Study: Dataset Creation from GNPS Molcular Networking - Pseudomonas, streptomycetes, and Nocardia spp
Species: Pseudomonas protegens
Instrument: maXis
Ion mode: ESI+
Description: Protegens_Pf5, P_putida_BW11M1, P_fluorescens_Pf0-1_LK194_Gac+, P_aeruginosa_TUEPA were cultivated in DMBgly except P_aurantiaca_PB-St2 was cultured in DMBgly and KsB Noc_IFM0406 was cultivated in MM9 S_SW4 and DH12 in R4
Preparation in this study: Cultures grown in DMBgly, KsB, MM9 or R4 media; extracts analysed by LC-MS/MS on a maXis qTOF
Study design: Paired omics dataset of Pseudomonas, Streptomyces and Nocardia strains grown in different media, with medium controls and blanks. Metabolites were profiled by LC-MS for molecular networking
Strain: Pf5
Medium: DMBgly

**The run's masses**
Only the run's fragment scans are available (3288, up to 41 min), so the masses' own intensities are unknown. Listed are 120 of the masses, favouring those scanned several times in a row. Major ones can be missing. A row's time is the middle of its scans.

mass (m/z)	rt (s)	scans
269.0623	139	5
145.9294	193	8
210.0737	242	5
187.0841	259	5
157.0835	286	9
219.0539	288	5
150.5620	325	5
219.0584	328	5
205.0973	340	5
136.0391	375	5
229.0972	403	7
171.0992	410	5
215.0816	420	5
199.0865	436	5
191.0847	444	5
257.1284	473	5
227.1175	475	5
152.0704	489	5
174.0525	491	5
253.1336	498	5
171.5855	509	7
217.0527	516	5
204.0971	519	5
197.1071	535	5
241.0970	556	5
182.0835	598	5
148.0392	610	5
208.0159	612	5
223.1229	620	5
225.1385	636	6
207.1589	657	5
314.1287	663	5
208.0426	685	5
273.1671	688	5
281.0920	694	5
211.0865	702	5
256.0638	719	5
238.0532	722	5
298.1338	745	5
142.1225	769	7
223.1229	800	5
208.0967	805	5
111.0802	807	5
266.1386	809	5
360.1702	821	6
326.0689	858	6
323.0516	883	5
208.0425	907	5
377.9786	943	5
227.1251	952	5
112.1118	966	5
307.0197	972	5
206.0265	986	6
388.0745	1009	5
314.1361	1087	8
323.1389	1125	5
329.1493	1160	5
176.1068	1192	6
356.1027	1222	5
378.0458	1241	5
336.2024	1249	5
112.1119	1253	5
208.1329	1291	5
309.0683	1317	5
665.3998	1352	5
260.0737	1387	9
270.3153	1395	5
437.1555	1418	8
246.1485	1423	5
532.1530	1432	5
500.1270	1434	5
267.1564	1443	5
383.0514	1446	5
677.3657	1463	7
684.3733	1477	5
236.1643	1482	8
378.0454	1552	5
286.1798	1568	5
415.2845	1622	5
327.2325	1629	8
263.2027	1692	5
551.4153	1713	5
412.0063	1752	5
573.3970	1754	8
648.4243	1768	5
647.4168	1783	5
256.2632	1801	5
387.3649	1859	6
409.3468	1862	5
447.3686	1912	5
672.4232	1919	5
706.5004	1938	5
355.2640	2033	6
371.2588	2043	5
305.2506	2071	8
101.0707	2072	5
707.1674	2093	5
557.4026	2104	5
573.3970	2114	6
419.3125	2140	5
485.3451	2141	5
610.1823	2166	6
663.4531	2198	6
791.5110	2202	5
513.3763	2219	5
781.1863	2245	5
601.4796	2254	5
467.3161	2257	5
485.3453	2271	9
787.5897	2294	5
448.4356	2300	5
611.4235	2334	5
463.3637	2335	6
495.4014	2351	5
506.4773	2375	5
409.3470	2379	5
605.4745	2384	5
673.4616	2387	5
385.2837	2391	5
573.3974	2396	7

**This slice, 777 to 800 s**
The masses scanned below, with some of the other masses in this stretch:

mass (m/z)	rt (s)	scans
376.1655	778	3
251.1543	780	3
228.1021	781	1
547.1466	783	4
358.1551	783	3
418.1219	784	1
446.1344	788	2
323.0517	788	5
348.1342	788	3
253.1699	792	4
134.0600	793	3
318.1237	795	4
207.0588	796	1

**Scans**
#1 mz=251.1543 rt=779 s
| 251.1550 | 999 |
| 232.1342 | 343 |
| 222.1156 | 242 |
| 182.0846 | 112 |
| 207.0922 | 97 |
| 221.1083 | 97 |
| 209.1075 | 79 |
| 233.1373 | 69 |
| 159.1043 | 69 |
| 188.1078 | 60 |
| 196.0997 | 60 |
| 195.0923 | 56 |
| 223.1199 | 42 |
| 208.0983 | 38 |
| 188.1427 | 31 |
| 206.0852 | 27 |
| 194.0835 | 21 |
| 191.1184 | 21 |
Best ion formula, uncertain: C17H19N2+.
Fragment ions: 251.1550 = C17H19N2+ (precursor); 222.1156 = C15H14N2+•; 221.1083 = C15H13N2+ (C2H6 lost); 209.1075 = C14H13N2+ (C3H6 lost); 207.0922 = C14H11N2+ (C3H8 lost); 196.0997 = C13H12N2+•; 195.0923 = C13H11N2+ (C4H8 lost); 182.0846 = C12H10N2+•; 159.1043 = C11H13N+•

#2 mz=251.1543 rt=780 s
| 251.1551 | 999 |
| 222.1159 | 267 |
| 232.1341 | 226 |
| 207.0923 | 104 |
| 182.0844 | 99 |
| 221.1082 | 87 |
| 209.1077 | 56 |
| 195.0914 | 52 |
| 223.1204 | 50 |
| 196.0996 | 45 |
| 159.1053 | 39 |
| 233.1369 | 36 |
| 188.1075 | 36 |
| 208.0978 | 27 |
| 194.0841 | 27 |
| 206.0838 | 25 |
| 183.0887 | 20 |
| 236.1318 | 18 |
Best ion formula, uncertain: C17H19N2+.
Fragment ions: 251.1551 = C17H19N2+ (precursor); 222.1159 = C15H14N2+•; 221.1082 = C15H13N2+ (C2H6 lost); 209.1077 = C14H13N2+ (C3H6 lost); 207.0923 = C14H11N2+ (C3H8 lost); 196.0996 = C13H12N2+•; 195.0914 = C13H11N2+ (C4H8 lost); 194.0841 = C13H10N2+•; 182.0844 = C12H10N2+•; 159.1053 = C11H13N+•

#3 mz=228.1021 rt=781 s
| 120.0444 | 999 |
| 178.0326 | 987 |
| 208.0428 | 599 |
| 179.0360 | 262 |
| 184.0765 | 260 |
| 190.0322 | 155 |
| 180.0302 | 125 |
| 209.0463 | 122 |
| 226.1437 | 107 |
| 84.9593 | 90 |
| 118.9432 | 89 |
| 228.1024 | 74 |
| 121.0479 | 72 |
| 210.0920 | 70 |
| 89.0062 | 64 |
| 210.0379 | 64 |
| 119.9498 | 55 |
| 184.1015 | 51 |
Best ion formula, uncertain: C14H14NO2+. Much of the strong signal is not assigned to this ion.

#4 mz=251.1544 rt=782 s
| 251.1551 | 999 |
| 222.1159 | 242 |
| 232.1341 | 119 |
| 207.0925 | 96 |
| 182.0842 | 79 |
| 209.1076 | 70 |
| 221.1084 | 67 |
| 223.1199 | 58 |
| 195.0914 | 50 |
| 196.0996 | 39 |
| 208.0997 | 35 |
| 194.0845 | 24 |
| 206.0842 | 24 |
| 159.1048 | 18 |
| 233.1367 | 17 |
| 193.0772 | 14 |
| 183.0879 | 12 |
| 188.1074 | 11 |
Best ion formula, uncertain: C17H19N2+.
Fragment ions: 251.1551 = C17H19N2+ (precursor); 222.1159 = C15H14N2+•; 221.1084 = C15H13N2+ (C2H6 lost); 209.1076 = C14H13N2+ (C3H6 lost); 208.0997 = C14H12N2+•; 207.0925 = C14H11N2+ (C3H8 lost); 196.0996 = C13H12N2+•; 195.0914 = C13H11N2+ (C4H8 lost); 194.0845 = C13H10N2+•; 193.0772 = C13H9N2+ (C4H10 lost); 182.0842 = C12H10N2+•

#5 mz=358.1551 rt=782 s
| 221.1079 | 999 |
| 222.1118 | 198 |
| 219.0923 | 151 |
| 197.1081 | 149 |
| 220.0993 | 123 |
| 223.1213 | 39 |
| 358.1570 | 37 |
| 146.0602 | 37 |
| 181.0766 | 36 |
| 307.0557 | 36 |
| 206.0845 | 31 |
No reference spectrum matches. Tentative formulas, best first: C19H21FN3O3+, score 0.75; C22H20N3O2+, score 0.19. If right, neutral C19H20FN3O3, [M+H]+.

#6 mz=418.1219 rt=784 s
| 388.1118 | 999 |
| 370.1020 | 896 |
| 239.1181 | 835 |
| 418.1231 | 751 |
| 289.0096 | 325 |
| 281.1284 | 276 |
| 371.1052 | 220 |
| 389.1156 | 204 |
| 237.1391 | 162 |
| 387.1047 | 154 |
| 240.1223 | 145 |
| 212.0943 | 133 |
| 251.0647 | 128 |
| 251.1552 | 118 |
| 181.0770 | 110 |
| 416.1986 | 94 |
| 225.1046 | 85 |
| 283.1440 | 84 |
C20H21FN3O4S+ fits the precursor's mass; [M+H]+ of C20H20FN3O4S. Structure not assigned.
Fragment ions: 418.1231 = C20H21FN3O4S+ (precursor); 388.1118 = C19H19FN3O3S+ (CH2O lost); 387.1047 = C19H18FN3O3S+•; 370.1020 = C19H17FN3O2S+ (CH4O2 lost); 283.1440 = C17H19N2O2+; 281.1284 = C17H17N2O2+; 239.1181 = C15H15N2O+; 237.1391 = C16H17N2+; 225.1046 = C11H14FN2O2+; 212.0943 = C13H12N2O+•

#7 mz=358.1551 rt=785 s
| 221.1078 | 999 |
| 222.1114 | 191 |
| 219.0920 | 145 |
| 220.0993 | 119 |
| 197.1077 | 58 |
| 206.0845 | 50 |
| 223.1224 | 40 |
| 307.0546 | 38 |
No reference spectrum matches. Tentative formulas, best first: C22H20N3O2+, score 0.14.

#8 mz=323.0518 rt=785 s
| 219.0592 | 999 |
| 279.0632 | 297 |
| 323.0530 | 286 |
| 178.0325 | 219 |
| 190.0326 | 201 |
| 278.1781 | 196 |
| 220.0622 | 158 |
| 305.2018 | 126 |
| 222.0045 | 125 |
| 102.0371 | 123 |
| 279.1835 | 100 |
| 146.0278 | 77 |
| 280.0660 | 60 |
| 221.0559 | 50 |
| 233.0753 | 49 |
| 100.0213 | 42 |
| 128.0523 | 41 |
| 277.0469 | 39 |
Tentatively CN1C(C(=O)O)CSC1c1csc(-c2ccccc2O)n1 or a related isomer (C14H14N2O3S2, [M+H]+). Class: Carboxylic acids and derivatives.
Structure candidates for C14H14N2O3S2 [M+H]+, most likely first: CN1C(C(=O)O)CSC1c1csc(-c2ccccc2O)n1 (40%); not listed (60%)
Fragment ions: 323.0530 = C14H15N2O3S2+ (precursor); 279.0632 = C13H15N2OS2+ (CO2 lost); 233.0753 = C12H13N2OS+ (C2H2O2S lost); 222.0045 = C10H8NOS2+; 219.0592 = C11H11N2OS+; 190.0326 = C10H8NOS+; 178.0325 = C9H8NOS+; 146.0278 = C5H8NO2S+; 128.0523 = C6H10NS+; 102.0371 = C4H8NS+; 100.0213 = C4H6NS+

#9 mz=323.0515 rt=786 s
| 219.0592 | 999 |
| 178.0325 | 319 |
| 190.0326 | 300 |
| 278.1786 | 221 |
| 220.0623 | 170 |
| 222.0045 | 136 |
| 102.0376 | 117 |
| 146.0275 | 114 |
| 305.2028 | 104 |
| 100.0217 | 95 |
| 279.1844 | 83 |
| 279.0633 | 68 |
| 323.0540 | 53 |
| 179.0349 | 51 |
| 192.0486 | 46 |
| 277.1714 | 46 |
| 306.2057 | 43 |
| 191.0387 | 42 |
Tentatively CN1C(C(=O)O)CSC1c1csc(-c2ccccc2O)n1 or a related isomer (C14H14N2O3S2, [M+H]+). Class: Carboxylic acids and derivatives.
Structure candidates for C14H14N2O3S2 [M+H]+, most likely first: CN1C(C(=O)O)CSC1c1csc(-c2ccccc2O)n1 (40%); not listed (60%)
Fragment ions: 323.0540 = C14H15N2O3S2+ (precursor); 279.0633 = C13H15N2OS2+ (CO2 lost); 222.0045 = C10H8NOS2+; 219.0592 = C11H11N2OS+; 192.0486 = C10H10NOS+; 190.0326 = C10H8NOS+; 178.0325 = C9H8NOS+; 146.0275 = C5H8NO2S+; 102.0376 = C4H8NS+; 100.0217 = C4H6NS+

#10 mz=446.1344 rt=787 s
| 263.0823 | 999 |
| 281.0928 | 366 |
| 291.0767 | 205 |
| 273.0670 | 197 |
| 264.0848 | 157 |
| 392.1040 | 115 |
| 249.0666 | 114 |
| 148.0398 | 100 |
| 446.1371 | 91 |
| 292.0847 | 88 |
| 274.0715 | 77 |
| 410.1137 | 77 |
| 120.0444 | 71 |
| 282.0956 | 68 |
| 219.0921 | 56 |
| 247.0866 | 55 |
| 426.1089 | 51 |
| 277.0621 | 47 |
Likely formula C24H19N3O6 ([M+H]+, ion C24H20N3O6+).
Fragment ions: 446.1371 = C24H20N3O6+ (precursor); 410.1137 = C24H16N3O4+ (2 H2O lost); 392.1040 = C24H14N3O3+ (3 H2O lost); 291.0767 = C17H11N2O3+; 281.0928 = C16H13N2O3+; 277.0621 = C16H9N2O3+; 273.0670 = C17H9N2O2+; 263.0823 = C16H11N2O2+; 249.0666 = C15H9N2O2+; 247.0866 = C16H11N2O+; 219.0921 = C15H11N2+; 148.0398 = C8H6NO2+; 120.0444 = C7H6NO+

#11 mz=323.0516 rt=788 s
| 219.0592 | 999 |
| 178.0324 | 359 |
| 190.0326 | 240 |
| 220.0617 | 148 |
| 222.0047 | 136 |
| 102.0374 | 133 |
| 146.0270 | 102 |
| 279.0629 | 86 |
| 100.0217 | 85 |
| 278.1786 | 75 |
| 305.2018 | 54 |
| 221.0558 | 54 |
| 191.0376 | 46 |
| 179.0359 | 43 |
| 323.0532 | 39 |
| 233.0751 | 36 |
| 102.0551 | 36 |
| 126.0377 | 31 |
Tentatively CN1C(C(=O)O)CSC1c1csc(-c2ccccc2O)n1 or a related isomer (C14H14N2O3S2, [M+H]+). Class: Carboxylic acids and derivatives.
Structure candidates for C14H14N2O3S2 [M+H]+, most likely first: CN1C(C(=O)O)CSC1c1csc(-c2ccccc2O)n1 (41%); not listed (59%)
Fragment ions: 323.0532 = C14H15N2O3S2+ (precursor); 279.0629 = C13H15N2OS2+ (CO2 lost); 222.0047 = C10H8NOS2+; 219.0592 = C11H11N2OS+; 190.0326 = C10H8NOS+; 178.0324 = C9H8NOS+; 146.0270 = C5H8NO2S+; 102.0374 = C4H8NS+; 100.0217 = C4H6NS+

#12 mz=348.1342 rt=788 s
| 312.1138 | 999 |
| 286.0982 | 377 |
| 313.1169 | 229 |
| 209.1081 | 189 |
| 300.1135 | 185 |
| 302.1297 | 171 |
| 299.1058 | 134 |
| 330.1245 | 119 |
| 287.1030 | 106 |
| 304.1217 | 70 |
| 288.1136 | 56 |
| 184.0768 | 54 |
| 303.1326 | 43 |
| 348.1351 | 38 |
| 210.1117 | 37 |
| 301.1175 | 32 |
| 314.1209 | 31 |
Likely formula C20H17N3O3 ([M+H]+, ion C20H18N3O3+).
Fragment ions: 348.1351 = C20H18N3O3+ (precursor); 330.1245 = C20H16N3O2+ (H2O lost); 312.1138 = C20H14N3O+ (2 H2O lost); 302.1297 = C19H16N3O+ (CH2O2 lost); 300.1135 = C19H14N3O+ (CH4O2 lost); 299.1058 = C19H13N3O+•; 288.1136 = C18H14N3O+ (C2H4O2 lost); 286.0982 = C18H12N3O+ (C2H6O2 lost); 209.1081 = C14H13N2+; 184.0768 = C12H10NO+

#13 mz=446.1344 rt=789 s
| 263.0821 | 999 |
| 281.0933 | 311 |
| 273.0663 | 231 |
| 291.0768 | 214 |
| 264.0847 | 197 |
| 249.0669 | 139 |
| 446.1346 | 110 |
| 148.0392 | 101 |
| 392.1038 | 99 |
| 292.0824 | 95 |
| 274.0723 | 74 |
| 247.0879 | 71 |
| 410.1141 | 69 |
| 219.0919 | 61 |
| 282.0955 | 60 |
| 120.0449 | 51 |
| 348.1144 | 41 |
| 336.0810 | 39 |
Likely formula C24H19N3O6 ([M+H]+, ion C24H20N3O6+).
Fragment ions: 446.1346 = C24H20N3O6+ (precursor); 410.1141 = C24H16N3O4+ (2 H2O lost); 392.1038 = C24H14N3O3+ (3 H2O lost); 348.1144 = C23H14N3O+; 291.0768 = C17H11N2O3+; 281.0933 = C16H13N2O3+; 273.0663 = C17H9N2O2+; 263.0821 = C16H11N2O2+; 249.0669 = C15H9N2O2+; 247.0879 = C16H11N2O+; 219.0919 = C15H11N2+; 148.0392 = C8H6NO2+; 120.0449 = C7H6NO+

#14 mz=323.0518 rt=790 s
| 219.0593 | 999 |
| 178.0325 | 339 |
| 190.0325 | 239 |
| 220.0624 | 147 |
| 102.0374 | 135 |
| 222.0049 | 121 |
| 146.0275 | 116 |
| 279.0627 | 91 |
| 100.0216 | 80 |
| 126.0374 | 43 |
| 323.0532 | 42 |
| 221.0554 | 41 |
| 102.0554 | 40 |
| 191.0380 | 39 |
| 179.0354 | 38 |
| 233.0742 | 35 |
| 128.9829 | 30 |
Tentatively CN1C(C(=O)O)CSC1c1csc(-c2ccccc2O)n1 or a related isomer (C14H14N2O3S2, [M+H]+). Class: Carboxylic acids and derivatives.
Structure candidates for C14H14N2O3S2 [M+H]+, most likely first: CN1C(C(=O)O)CSC1c1csc(-c2ccccc2O)n1 (41%); not listed (59%)
Fragment ions: 323.0532 = C14H15N2O3S2+ (precursor); 279.0627 = C13H15N2OS2+ (CO2 lost); 222.0049 = C10H8NOS2+; 219.0593 = C11H11N2OS+; 190.0325 = C10H8NOS+; 178.0325 = C9H8NOS+; 146.0275 = C5H8NO2S+; 126.0374 = C6H8NS+; 102.0554 = C4H8NO2+; 102.0374 = C4H8NS+; 100.0216 = C4H6NS+

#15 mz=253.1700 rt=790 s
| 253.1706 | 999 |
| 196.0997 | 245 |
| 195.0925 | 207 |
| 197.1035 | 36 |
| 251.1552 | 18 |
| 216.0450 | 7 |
Likely formula C17H20N2 ([M+H]+, ion C17H21N2+).
Structure candidates for C17H20N2 [M+H]+, most likely first: 5-butyl-10-methylphenazine, CCCCN1c2ccccc2N(C)c2ccccc21 (13%); 1-methyl-3-pentyl-9H-pyrido[3,4-b]indole, CCCCCc1cc2c([nH]c3ccccc32)c(C)n1 (8%); 1-methyl-4-pentyl-9H-pyrido[3,4-b]indole, CCCCCc1cnc(C)c2[nH]c3ccccc3c12 (5%); not listed (74%)
Fragment ions: 253.1706 = C17H21N2+ (precursor); 196.0997 = C13H12N2+•; 195.0925 = C13H11N2+ (C4H10 lost)

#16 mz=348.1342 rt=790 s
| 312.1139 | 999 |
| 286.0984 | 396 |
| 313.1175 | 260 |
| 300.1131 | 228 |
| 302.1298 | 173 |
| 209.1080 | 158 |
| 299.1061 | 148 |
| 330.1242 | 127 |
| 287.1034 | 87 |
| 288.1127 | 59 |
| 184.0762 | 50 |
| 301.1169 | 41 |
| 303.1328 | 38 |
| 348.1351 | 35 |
Likely formula C20H17N3O3 ([M+H]+, ion C20H18N3O3+).
Fragment ions: 348.1351 = C20H18N3O3+ (precursor); 330.1242 = C20H16N3O2+ (H2O lost); 312.1139 = C20H14N3O+ (2 H2O lost); 302.1298 = C19H16N3O+ (CH2O2 lost); 300.1131 = C19H14N3O+ (CH4O2 lost); 299.1061 = C19H13N3O+•; 288.1127 = C18H14N3O+ (C2H4O2 lost); 286.0984 = C18H12N3O+ (C2H6O2 lost); 209.1080 = C14H13N2+; 184.0762 = C12H10NO+

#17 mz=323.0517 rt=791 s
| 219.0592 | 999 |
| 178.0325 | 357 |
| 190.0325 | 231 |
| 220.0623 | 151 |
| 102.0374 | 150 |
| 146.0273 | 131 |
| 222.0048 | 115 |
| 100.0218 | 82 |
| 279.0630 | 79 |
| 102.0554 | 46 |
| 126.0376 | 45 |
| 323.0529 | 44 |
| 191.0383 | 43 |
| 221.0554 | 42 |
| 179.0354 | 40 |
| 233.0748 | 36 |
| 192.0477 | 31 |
Tentatively CN1C(C(=O)O)CSC1c1csc(-c2ccccc2O)n1 or a related isomer (C14H14N2O3S2, [M+H]+). Class: Carboxylic acids and derivatives.
Structure candidates for C14H14N2O3S2 [M+H]+, most likely first: CN1C(C(=O)O)CSC1c1csc(-c2ccccc2O)n1 (42%); not listed (58%)
Fragment ions: 323.0529 = C14H15N2O3S2+ (precursor); 279.0630 = C13H15N2OS2+ (CO2 lost); 222.0048 = C10H8NOS2+; 219.0592 = C11H11N2OS+; 190.0325 = C10H8NOS+; 178.0325 = C9H8NOS+; 146.0273 = C5H8NO2S+; 126.0376 = C6H8NS+; 102.0554 = C4H8NO2+; 102.0374 = C4H8NS+; 100.0218 = C4H6NS+

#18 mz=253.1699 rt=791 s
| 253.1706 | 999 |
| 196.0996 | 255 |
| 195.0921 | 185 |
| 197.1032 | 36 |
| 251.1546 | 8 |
Likely formula C17H20N2 ([M+H]+, ion C17H21N2+).
Structure candidates for C17H20N2 [M+H]+, most likely first: 5-butyl-10-methylphenazine, CCCCN1c2ccccc2N(C)c2ccccc21 (13%); 1-methyl-3-pentyl-9H-pyrido[3,4-b]indole, CCCCCc1cc2c([nH]c3ccccc32)c(C)n1 (8%); 1-methyl-4-pentyl-9H-pyrido[3,4-b]indole, CCCCCc1cnc(C)c2[nH]c3ccccc3c12 (5%); not listed (74%)
Fragment ions: 253.1706 = C17H21N2+ (precursor); 196.0996 = C13H12N2+•; 195.0921 = C13H11N2+ (C4H10 lost)

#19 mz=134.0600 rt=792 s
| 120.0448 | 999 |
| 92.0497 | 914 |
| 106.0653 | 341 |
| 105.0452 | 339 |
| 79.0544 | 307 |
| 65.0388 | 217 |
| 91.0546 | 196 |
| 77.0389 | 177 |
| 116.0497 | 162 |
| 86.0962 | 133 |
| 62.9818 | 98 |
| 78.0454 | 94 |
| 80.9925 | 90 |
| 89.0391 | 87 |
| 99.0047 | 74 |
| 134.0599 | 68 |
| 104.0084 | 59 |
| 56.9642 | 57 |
The ion is C8H8NO+.
Fragment ions: 134.0599 = C8H8NO+ (precursor); 120.0448 = C7H6NO+ (CH2 lost); 116.0497 = C8H6N+ (H2O lost); 106.0653 = C7H8N+ (CO lost); 92.0497 = C6H6N+ (C2H2O lost); 91.0546 = C7H7+ (HNCO lost); 89.0391 = C7H5+ (CH3NO lost); 79.0544 = C6H7+ (C2HNO lost); 77.0389 = C6H5+ (C2H3NO lost); 65.0388 = C5H5+ (C3H3NO lost)

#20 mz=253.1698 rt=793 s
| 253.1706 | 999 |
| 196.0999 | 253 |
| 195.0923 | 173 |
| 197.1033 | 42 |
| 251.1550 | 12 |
Likely formula C17H20N2 ([M+H]+, ion C17H21N2+).
Structure candidates for C17H20N2 [M+H]+, most likely first: 5-butyl-10-methylphenazine, CCCCN1c2ccccc2N(C)c2ccccc21 (13%); 1-methyl-3-pentyl-9H-pyrido[3,4-b]indole, CCCCCc1cc2c([nH]c3ccccc32)c(C)n1 (8%); 1-methyl-4-pentyl-9H-pyrido[3,4-b]indole, CCCCCc1cnc(C)c2[nH]c3ccccc3c12 (5%); not listed (74%)
Fragment ions: 253.1706 = C17H21N2+ (precursor); 196.0999 = C13H12N2+•; 195.0923 = C13H11N2+ (C4H10 lost)

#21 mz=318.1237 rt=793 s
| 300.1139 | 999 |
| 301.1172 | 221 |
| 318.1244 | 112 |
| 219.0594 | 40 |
Best ion formula, uncertain: C19H16N3O2+.
Fragment ions: 318.1244 = C19H16N3O2+ (precursor); 300.1139 = C19H14N3O+ (H2O lost)

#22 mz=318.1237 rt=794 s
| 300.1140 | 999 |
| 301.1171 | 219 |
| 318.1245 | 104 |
Best ion formula, uncertain: C19H16N3O2+.
Fragment ions: 318.1245 = C19H16N3O2+ (precursor); 300.1140 = C19H14N3O+ (H2O lost)

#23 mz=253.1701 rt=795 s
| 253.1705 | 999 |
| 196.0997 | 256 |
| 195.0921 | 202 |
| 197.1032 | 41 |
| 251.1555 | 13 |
Likely formula C17H20N2 ([M+H]+, ion C17H21N2+).
Structure candidates for C17H20N2 [M+H]+, most likely first: 5-butyl-10-methylphenazine, CCCCN1c2ccccc2N(C)c2ccccc21 (13%); 1-methyl-3-pentyl-9H-pyrido[3,4-b]indole, CCCCCc1cc2c([nH]c3ccccc32)c(C)n1 (8%); 1-methyl-4-pentyl-9H-pyrido[3,4-b]indole, CCCCCc1cnc(C)c2[nH]c3ccccc3c12 (5%); not listed (74%)
Fragment ions: 253.1705 = C17H21N2+ (precursor); 196.0997 = C13H12N2+•; 195.0921 = C13H11N2+ (C4H10 lost)

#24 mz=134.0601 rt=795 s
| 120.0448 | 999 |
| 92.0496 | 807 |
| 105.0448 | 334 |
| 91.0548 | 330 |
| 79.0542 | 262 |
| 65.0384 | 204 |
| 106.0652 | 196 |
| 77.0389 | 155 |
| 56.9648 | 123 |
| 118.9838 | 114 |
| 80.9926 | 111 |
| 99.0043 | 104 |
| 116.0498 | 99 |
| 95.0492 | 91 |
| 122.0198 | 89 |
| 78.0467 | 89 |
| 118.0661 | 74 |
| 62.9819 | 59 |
The ion is C8H8NO+.
Fragment ions: 120.0448 = C7H6NO+ (CH2 lost); 116.0498 = C8H6N+ (H2O lost); 106.0652 = C7H8N+ (CO lost); 95.0492 = C6H7O+ (C2HN lost); 92.0496 = C6H6N+ (C2H2O lost); 91.0548 = C7H7+ (HNCO lost); 79.0542 = C6H7+ (C2HNO lost); 77.0389 = C6H5+ (C2H3NO lost); 65.0384 = C5H5+ (C3H3NO lost)

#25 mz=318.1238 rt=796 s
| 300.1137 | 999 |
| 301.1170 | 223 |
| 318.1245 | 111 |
Best ion formula, uncertain: C19H16N3O2+.
Fragment ions: 318.1245 = C19H16N3O2+ (precursor); 300.1137 = C19H14N3O+ (H2O lost)

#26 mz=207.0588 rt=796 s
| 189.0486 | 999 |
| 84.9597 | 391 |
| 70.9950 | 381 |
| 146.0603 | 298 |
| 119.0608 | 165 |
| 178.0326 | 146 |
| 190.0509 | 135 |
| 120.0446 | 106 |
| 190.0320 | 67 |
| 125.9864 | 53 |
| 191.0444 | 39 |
Best ion formula, uncertain: C10H11N2OS+.
Fragment ions: 190.0320 = C10H8NOS+ (NH3 lost); 189.0486 = C10H9N2S+ (H2O lost); 178.0326 = C9H8NOS+ (CH3N lost); 146.0603 = C9H8NO+ (CH3NS lost); 120.0446 = C7H6NO+ (C3H5NS lost); 119.0608 = C7H7N2+ (C3H4OS lost); 70.9950 = C3H3S+

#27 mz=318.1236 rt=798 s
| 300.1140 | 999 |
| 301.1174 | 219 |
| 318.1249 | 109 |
Best ion formula, uncertain: C19H16N3O2+.
Fragment ions: 318.1249 = C19H16N3O2+ (precursor); 300.1140 = C19H14N3O+ (H2O lost)

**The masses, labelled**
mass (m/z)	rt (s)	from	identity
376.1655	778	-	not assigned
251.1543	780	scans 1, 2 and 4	tentatively C17H19N2+
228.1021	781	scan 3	tentatively C14H14NO2+ (the spectrum may be mixed)
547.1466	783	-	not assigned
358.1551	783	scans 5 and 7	not assigned
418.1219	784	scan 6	probably C20H20FN3O4S [M+H]+
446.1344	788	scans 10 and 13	probably C24H19N3O6 [M+H]+
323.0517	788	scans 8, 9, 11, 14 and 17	tentatively CN1C(C(=O)O)CSC1c1csc(-c2ccccc2O)n1 or an isomer, C14H14N2O3S2 [M+H]+
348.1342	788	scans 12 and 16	probably C20H17N3O3 [M+H]+
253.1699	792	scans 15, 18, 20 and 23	probably C17H20N2 [M+H]+
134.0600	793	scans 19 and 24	C8H8NO+
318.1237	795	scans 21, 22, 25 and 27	tentatively C19H16N3O2+
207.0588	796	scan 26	tentatively C10H11N2OS+